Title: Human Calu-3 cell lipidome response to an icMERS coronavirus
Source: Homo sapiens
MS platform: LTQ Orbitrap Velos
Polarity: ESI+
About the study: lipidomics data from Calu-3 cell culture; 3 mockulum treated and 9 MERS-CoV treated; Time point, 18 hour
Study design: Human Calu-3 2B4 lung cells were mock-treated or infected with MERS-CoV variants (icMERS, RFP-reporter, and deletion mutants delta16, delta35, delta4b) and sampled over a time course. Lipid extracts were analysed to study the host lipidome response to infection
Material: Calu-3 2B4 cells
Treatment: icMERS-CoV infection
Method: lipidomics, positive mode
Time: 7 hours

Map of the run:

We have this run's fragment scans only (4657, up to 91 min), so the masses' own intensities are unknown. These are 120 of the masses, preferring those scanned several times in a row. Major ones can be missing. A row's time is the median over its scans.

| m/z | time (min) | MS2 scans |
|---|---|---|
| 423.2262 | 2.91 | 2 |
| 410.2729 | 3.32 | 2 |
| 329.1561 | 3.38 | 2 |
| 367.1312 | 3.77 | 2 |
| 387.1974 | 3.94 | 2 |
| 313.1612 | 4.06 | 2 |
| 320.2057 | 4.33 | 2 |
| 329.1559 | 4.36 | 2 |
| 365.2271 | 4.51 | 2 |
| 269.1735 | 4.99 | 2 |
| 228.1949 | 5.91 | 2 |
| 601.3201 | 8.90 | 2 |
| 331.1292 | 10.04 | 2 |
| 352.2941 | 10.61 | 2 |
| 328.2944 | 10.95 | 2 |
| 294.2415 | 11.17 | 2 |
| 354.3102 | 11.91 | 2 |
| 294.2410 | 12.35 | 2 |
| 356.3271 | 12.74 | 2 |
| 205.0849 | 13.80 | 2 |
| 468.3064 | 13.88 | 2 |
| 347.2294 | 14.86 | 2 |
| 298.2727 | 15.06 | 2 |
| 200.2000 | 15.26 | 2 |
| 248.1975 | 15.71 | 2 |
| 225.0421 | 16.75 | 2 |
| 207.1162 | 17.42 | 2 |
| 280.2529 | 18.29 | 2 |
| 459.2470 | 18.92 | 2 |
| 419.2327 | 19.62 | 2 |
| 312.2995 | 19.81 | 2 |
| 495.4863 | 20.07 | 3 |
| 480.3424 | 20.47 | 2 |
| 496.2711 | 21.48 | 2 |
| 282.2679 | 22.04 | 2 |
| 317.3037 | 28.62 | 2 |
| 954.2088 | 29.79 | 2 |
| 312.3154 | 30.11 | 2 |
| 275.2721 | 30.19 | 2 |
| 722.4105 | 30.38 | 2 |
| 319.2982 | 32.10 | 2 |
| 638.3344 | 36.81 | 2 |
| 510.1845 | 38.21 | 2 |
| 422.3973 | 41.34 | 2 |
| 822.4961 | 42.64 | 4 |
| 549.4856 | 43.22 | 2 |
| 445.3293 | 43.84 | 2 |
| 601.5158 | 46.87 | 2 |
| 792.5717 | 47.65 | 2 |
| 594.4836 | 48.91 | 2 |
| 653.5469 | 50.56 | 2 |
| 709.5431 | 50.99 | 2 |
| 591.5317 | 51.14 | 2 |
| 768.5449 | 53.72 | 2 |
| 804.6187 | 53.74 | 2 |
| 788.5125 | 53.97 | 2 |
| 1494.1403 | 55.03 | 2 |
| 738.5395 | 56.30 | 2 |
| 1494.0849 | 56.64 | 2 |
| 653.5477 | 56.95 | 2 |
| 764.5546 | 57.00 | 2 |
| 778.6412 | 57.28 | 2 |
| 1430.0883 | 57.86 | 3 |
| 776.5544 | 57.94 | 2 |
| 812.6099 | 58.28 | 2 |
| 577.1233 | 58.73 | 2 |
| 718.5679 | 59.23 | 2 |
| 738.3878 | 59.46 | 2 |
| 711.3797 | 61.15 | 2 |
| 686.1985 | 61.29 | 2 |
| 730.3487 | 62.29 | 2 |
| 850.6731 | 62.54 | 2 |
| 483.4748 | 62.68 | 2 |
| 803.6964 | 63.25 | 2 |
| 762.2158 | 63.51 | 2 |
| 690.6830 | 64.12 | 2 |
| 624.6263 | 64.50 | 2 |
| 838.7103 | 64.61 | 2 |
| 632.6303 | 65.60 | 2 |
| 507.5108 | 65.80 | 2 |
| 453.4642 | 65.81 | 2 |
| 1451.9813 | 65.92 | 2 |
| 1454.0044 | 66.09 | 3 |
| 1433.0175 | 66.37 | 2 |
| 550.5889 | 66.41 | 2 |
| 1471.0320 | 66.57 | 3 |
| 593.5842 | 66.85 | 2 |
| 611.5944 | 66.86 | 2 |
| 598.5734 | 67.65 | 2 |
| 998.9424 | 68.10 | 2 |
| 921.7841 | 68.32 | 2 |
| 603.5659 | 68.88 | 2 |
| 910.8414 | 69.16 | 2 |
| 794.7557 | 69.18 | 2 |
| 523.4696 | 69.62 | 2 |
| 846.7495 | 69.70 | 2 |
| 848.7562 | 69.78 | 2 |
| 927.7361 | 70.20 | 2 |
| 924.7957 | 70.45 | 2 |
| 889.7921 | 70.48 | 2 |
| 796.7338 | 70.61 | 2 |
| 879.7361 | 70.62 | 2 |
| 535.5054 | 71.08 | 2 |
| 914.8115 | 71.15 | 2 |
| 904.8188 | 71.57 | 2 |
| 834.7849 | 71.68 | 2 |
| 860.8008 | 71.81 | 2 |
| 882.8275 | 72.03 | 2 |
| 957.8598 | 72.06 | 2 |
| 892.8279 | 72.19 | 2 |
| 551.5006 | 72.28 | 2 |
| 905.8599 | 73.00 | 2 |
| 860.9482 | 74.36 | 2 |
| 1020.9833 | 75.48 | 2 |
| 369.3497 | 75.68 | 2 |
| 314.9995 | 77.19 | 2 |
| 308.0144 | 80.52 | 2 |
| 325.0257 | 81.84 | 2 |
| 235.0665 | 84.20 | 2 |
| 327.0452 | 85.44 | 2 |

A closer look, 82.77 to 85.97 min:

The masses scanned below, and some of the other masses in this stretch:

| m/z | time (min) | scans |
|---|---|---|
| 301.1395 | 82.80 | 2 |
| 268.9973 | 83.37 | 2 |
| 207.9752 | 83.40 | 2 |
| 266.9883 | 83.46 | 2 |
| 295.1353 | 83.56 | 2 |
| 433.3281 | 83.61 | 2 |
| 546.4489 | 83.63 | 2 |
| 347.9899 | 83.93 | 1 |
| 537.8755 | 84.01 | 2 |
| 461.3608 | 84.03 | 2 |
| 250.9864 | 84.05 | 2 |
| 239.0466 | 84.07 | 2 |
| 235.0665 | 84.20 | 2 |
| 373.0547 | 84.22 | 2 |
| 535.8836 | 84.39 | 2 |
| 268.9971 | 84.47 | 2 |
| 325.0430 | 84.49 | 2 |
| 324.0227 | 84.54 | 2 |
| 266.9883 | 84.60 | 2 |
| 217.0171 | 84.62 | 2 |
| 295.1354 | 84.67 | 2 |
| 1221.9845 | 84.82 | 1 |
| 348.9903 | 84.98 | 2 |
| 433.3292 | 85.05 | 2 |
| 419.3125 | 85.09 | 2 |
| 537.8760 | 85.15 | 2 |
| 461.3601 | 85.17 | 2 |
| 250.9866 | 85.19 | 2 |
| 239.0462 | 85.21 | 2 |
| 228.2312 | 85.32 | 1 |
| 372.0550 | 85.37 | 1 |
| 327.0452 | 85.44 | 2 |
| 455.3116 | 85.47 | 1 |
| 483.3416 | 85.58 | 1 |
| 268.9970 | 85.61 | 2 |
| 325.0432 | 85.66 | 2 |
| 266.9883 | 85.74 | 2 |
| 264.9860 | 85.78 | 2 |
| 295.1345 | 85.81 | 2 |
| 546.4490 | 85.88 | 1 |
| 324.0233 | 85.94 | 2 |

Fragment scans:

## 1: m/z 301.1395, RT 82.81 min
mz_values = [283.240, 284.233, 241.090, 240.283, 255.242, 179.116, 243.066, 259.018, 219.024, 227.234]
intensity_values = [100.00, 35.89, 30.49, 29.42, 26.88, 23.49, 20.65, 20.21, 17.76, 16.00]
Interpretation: The ion is C16H22NaO4+. This ion alone may not settle the call. Much of the strong signal is not assigned to this ion.

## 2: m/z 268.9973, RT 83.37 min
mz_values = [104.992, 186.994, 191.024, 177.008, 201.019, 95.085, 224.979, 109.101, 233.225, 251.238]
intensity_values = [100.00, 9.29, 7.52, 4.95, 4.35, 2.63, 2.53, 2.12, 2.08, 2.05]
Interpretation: Reads as salt cluster ion (C6H9O6Na4+).

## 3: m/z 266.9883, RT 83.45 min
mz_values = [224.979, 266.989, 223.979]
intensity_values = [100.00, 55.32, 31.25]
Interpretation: Reads as inorganic or metal-containing ion.

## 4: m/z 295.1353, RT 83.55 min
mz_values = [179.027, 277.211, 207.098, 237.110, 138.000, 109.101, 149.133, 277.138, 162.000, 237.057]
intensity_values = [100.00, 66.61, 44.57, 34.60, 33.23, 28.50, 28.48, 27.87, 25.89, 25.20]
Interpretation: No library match. Formula: undetermined. Small ions: 149.133 C11H17+, 109.101 C8H13+.

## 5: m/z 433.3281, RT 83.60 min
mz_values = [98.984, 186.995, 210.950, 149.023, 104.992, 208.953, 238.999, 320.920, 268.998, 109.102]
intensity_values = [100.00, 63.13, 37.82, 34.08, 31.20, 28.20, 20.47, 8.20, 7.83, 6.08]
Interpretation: Tentative composition C27H45O4+. This scan alone may not settle the call. Much of the strong signal is not assigned to this ion.

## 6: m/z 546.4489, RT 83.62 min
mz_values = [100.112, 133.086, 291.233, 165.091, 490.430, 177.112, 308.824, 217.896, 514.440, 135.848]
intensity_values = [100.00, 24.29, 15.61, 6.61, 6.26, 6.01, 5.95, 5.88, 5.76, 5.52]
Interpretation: Tentative composition C34H60NO4+. This scan alone may not settle the call.
Peak formulas, by exact mass:
100.112 C6H14N+
165.091 C10H13O2+

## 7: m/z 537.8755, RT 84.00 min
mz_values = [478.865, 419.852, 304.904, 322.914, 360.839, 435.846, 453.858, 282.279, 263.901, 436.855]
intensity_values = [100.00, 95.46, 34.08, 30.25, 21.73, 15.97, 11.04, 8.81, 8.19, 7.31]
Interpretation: Reads as inorganic or metal-containing ion.

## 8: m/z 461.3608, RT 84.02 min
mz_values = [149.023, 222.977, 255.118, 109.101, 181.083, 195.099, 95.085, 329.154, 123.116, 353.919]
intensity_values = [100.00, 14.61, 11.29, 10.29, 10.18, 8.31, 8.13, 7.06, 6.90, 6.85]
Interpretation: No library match. Tentative formulas, best first: C29H49O4+ 0.38. Small ions: 123.116 C9H15+, 109.101 C8H13+, 95.085 C7H11+.

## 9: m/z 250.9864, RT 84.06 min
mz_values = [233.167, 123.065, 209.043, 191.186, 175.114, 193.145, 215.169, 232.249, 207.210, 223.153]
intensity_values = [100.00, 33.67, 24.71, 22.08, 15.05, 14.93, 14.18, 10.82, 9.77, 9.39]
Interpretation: Reads as inorganic or metal-containing ion. This scan alone may not settle the call.

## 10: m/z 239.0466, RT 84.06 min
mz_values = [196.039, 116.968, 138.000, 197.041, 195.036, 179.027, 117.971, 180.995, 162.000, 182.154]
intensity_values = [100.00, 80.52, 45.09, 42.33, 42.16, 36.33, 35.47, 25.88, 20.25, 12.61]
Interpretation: Reads as inorganic or metal-containing ion. This scan alone may not settle the call.

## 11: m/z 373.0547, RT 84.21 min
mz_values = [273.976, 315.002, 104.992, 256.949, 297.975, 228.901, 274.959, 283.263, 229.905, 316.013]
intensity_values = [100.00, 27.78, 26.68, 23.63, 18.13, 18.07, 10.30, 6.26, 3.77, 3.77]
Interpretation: Reads as inorganic or metal-containing ion.

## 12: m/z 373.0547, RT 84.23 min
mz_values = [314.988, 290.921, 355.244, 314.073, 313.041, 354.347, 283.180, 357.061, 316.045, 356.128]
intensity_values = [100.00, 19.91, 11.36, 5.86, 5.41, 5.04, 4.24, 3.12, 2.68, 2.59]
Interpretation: Reads as inorganic or metal-containing ion. This scan alone may not settle the call.

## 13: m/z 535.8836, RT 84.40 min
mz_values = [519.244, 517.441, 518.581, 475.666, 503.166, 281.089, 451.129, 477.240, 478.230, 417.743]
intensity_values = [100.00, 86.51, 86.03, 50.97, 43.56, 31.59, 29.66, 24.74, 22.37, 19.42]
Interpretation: Reads as inorganic or metal-containing ion. This scan alone may not settle the call.

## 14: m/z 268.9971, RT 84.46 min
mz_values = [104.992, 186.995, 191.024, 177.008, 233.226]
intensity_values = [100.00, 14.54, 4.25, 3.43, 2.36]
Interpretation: Reads as salt cluster ion (C6H9O6Na4+).

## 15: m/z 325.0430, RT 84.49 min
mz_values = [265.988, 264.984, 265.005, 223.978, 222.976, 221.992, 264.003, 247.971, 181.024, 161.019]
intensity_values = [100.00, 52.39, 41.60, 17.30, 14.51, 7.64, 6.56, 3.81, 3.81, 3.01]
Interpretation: Reads as calcium adduct ion (CaC16H15NO2S+).

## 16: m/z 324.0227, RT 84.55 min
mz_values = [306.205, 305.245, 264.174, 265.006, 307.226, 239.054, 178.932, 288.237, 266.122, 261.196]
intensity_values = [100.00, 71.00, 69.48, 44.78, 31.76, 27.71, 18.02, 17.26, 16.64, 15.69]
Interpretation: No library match. Formula: undetermined.

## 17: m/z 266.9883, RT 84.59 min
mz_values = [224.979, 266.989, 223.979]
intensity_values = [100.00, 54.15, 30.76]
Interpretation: Reads as inorganic or metal-containing ion.

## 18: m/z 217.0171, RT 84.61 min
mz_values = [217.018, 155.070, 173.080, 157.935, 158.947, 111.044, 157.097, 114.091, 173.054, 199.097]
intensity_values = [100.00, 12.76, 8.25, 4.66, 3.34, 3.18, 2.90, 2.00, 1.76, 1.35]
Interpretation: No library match. Formula: undetermined.

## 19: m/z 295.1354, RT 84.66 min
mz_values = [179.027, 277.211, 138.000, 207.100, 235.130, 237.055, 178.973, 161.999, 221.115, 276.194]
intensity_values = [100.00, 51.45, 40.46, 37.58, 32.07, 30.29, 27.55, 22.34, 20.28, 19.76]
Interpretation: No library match. Formula: undetermined.

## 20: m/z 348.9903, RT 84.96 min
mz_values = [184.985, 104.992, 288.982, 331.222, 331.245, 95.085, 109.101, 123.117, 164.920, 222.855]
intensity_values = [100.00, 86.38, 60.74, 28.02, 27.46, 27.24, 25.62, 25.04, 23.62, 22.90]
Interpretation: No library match. Formula: undetermined. Small ions: 123.117 C9H15+, 109.101 C8H13+, 95.085 C7H11+.

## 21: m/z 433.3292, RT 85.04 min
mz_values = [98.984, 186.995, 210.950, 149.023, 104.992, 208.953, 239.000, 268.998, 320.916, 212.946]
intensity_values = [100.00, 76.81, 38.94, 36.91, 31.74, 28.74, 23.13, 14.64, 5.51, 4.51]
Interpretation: Tentative composition C27H45O4+. This scan alone may not settle the call. Much of the strong signal is not assigned to this ion.

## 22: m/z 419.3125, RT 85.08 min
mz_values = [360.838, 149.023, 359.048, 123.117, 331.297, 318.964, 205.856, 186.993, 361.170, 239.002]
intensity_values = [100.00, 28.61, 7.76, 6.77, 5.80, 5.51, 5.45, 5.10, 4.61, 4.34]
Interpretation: C26H43O4+; most likely C26H42O4 as [M+H]+. No structure assigned.

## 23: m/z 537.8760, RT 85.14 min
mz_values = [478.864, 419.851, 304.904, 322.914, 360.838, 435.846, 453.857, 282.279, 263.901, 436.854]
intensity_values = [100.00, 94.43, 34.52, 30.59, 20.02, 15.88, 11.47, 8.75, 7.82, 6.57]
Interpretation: Reads as inorganic or metal-containing ion.

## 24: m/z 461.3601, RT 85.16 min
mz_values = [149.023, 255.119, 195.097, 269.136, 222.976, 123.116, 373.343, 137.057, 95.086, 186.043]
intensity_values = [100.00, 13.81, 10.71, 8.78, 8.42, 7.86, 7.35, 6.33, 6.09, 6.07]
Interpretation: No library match. Tentative formulas, best first: C29H49O4+ 0.16. Small ions: 95.086 C7H11+.

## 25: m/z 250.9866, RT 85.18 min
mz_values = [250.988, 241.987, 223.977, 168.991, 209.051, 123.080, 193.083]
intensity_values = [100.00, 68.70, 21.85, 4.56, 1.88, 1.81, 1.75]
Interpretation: Reads as inorganic or metal-containing ion.

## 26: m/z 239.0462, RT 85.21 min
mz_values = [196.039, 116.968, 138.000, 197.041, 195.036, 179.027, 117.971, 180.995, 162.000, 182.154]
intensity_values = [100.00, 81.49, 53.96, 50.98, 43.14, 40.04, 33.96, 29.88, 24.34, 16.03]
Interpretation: Reads as inorganic or metal-containing ion. This scan alone may not settle the call.

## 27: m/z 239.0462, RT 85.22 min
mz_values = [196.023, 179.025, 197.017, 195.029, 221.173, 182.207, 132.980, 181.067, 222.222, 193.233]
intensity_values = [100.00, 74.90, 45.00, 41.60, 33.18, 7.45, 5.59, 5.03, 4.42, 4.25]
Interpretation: Reads as inorganic or metal-containing ion. This scan alone may not settle the call.

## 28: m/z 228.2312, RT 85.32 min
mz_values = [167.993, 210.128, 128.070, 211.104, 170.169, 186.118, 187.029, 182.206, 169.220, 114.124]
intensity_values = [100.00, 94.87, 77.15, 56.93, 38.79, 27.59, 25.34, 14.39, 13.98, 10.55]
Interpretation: Tentative composition C14H30NO+. Much of the strong signal is not assigned to this ion.

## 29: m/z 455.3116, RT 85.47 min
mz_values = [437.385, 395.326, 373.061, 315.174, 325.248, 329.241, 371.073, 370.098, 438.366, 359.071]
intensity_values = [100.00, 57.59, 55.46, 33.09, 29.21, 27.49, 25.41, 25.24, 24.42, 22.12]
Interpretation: Tentative composition C27H44NaO4+. This ion alone may not settle the call.

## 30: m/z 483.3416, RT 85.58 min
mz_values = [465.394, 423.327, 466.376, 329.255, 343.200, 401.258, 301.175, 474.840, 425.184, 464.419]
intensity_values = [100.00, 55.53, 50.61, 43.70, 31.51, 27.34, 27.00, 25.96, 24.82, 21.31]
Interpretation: Tentative composition C29H48NaO4+. This ion alone may not settle the call.

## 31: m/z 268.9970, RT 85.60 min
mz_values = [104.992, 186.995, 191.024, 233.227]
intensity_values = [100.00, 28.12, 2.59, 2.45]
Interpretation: Reads as salt cluster ion (C6H9O6Na4+).

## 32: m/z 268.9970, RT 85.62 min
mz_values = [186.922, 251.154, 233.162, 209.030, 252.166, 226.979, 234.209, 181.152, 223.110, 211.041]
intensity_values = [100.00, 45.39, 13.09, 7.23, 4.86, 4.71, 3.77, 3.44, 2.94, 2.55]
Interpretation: Reads as salt cluster ion (C6H9O6Na4+). This scan alone may not settle the call.

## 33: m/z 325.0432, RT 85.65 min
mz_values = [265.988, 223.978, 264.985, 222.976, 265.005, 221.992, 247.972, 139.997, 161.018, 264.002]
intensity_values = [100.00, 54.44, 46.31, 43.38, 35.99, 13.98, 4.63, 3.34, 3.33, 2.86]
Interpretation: Reads as calcium adduct ion (CaC16H15NO2S+).

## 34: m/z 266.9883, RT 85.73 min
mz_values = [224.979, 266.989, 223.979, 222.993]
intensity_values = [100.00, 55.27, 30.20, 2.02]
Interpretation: Reads as inorganic or metal-containing ion.

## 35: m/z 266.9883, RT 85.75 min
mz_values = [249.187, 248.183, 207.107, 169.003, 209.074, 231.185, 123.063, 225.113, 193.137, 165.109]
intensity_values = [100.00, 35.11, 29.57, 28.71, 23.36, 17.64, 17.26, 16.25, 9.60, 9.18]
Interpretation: Reads as inorganic or metal-containing ion. This scan alone may not settle the call.

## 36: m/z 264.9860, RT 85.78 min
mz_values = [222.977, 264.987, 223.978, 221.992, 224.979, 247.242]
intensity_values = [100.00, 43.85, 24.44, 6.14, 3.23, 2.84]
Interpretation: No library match. Tentative formulas, best first: C4H11O9P2+ 0.10. Neutral losses: C2H2O to 222.977.

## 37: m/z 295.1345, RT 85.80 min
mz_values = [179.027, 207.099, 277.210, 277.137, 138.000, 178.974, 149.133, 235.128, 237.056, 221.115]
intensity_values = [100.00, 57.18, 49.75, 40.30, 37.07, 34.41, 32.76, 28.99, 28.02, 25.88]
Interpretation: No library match. Formula: undetermined. Small ions: 149.133 C11H17+.

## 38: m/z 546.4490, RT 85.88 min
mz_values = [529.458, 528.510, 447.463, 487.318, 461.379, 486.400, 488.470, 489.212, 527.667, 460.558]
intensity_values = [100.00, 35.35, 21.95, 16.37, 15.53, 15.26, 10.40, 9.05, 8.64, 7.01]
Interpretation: Tentative composition C34H60NO4+. This scan alone may not settle the call. Much of the strong signal is not assigned to this ion.

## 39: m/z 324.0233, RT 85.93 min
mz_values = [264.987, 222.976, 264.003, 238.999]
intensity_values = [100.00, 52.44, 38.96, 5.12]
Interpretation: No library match. Tentative formulas, best first: C8H16KNO8P+ 0.44. Neutral losses: C2H4O2 to 264.003.

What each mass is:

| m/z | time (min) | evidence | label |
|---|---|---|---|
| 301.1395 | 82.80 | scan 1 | probably C16H22NaO4+ (the spectrum may be mixed) |
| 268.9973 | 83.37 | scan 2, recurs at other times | probably a salt cluster ion (perhaps background, or a peak's tail) |
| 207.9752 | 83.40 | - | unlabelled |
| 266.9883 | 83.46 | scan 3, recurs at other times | probably an inorganic or metal-containing ion (perhaps background, or a peak's tail) |
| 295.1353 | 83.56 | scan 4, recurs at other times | unlabelled (perhaps background, or a peak's tail) |
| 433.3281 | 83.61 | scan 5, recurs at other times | tentatively C27H45O4+ (the spectrum may be mixed) (perhaps background, or a peak's tail) |
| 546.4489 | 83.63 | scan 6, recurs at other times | tentatively C34H60NO4+ (perhaps background, or a peak's tail) |
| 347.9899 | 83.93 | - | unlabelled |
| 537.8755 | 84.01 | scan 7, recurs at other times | probably an inorganic or metal-containing ion (perhaps background, or a peak's tail) |
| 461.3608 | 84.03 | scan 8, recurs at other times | unlabelled (perhaps background, or a peak's tail) |
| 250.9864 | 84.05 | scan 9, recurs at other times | probably an inorganic or metal-containing ion (perhaps background, or a peak's tail) |
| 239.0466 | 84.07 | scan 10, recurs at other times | probably an inorganic or metal-containing ion (perhaps background, or a peak's tail) |
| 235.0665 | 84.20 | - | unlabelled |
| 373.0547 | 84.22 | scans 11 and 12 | probably an inorganic or metal-containing ion |
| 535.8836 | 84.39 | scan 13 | probably an inorganic or metal-containing ion |
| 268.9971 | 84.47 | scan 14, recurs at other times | probably a salt cluster ion (perhaps background, or a peak's tail) |
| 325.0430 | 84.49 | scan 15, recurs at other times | probably a calcium adduct ion (perhaps background, or a peak's tail) |
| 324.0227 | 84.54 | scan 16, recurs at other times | unlabelled (perhaps background, or a peak's tail) |
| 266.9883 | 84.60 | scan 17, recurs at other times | probably an inorganic or metal-containing ion (perhaps background, or a peak's tail) |
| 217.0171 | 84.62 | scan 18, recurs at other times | unlabelled (perhaps background, or a peak's tail) |
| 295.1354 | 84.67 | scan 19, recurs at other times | unlabelled (perhaps background, or a peak's tail) |
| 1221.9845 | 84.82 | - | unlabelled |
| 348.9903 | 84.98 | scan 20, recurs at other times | unlabelled (perhaps background, or a peak's tail) |
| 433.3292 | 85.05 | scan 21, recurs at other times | tentatively C27H45O4+ (the spectrum may be mixed) (perhaps background, or a peak's tail) |
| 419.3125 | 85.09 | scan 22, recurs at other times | probably C26H42O4 [M+H]+ (perhaps background, or a peak's tail) |
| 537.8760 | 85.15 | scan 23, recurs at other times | probably an inorganic or metal-containing ion (perhaps background, or a peak's tail) |
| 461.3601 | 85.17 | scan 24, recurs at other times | unlabelled (perhaps background, or a peak's tail) |
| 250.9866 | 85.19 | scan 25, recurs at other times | probably an inorganic or metal-containing ion (perhaps background, or a peak's tail) |
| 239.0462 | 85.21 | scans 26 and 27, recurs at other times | probably an inorganic or metal-containing ion (perhaps background, or a peak's tail) |
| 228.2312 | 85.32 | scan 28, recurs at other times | tentatively C14H30NO+ (the spectrum may be mixed) (perhaps background, or a peak's tail) |
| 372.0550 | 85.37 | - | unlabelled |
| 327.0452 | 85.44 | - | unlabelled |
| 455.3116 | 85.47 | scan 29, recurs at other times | tentatively C27H44NaO4+ (perhaps background, or a peak's tail) |
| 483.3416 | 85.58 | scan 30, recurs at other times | tentatively C29H48NaO4+ (perhaps background, or a peak's tail) |
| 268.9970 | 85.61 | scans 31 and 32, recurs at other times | probably a salt cluster ion (perhaps background, or a peak's tail) |
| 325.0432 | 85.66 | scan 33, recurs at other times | probably a calcium adduct ion (perhaps background, or a peak's tail) |
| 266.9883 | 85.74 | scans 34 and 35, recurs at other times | probably an inorganic or metal-containing ion (perhaps background, or a peak's tail) |
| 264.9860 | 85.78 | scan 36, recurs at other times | unlabelled (perhaps background, or a peak's tail) |
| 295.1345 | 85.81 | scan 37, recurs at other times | unlabelled (perhaps background, or a peak's tail) |
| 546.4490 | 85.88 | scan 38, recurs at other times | tentatively C34H60NO4+ (the spectrum may be mixed) (perhaps background, or a peak's tail) |
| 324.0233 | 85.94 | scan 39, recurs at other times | unlabelled (perhaps background, or a peak's tail) |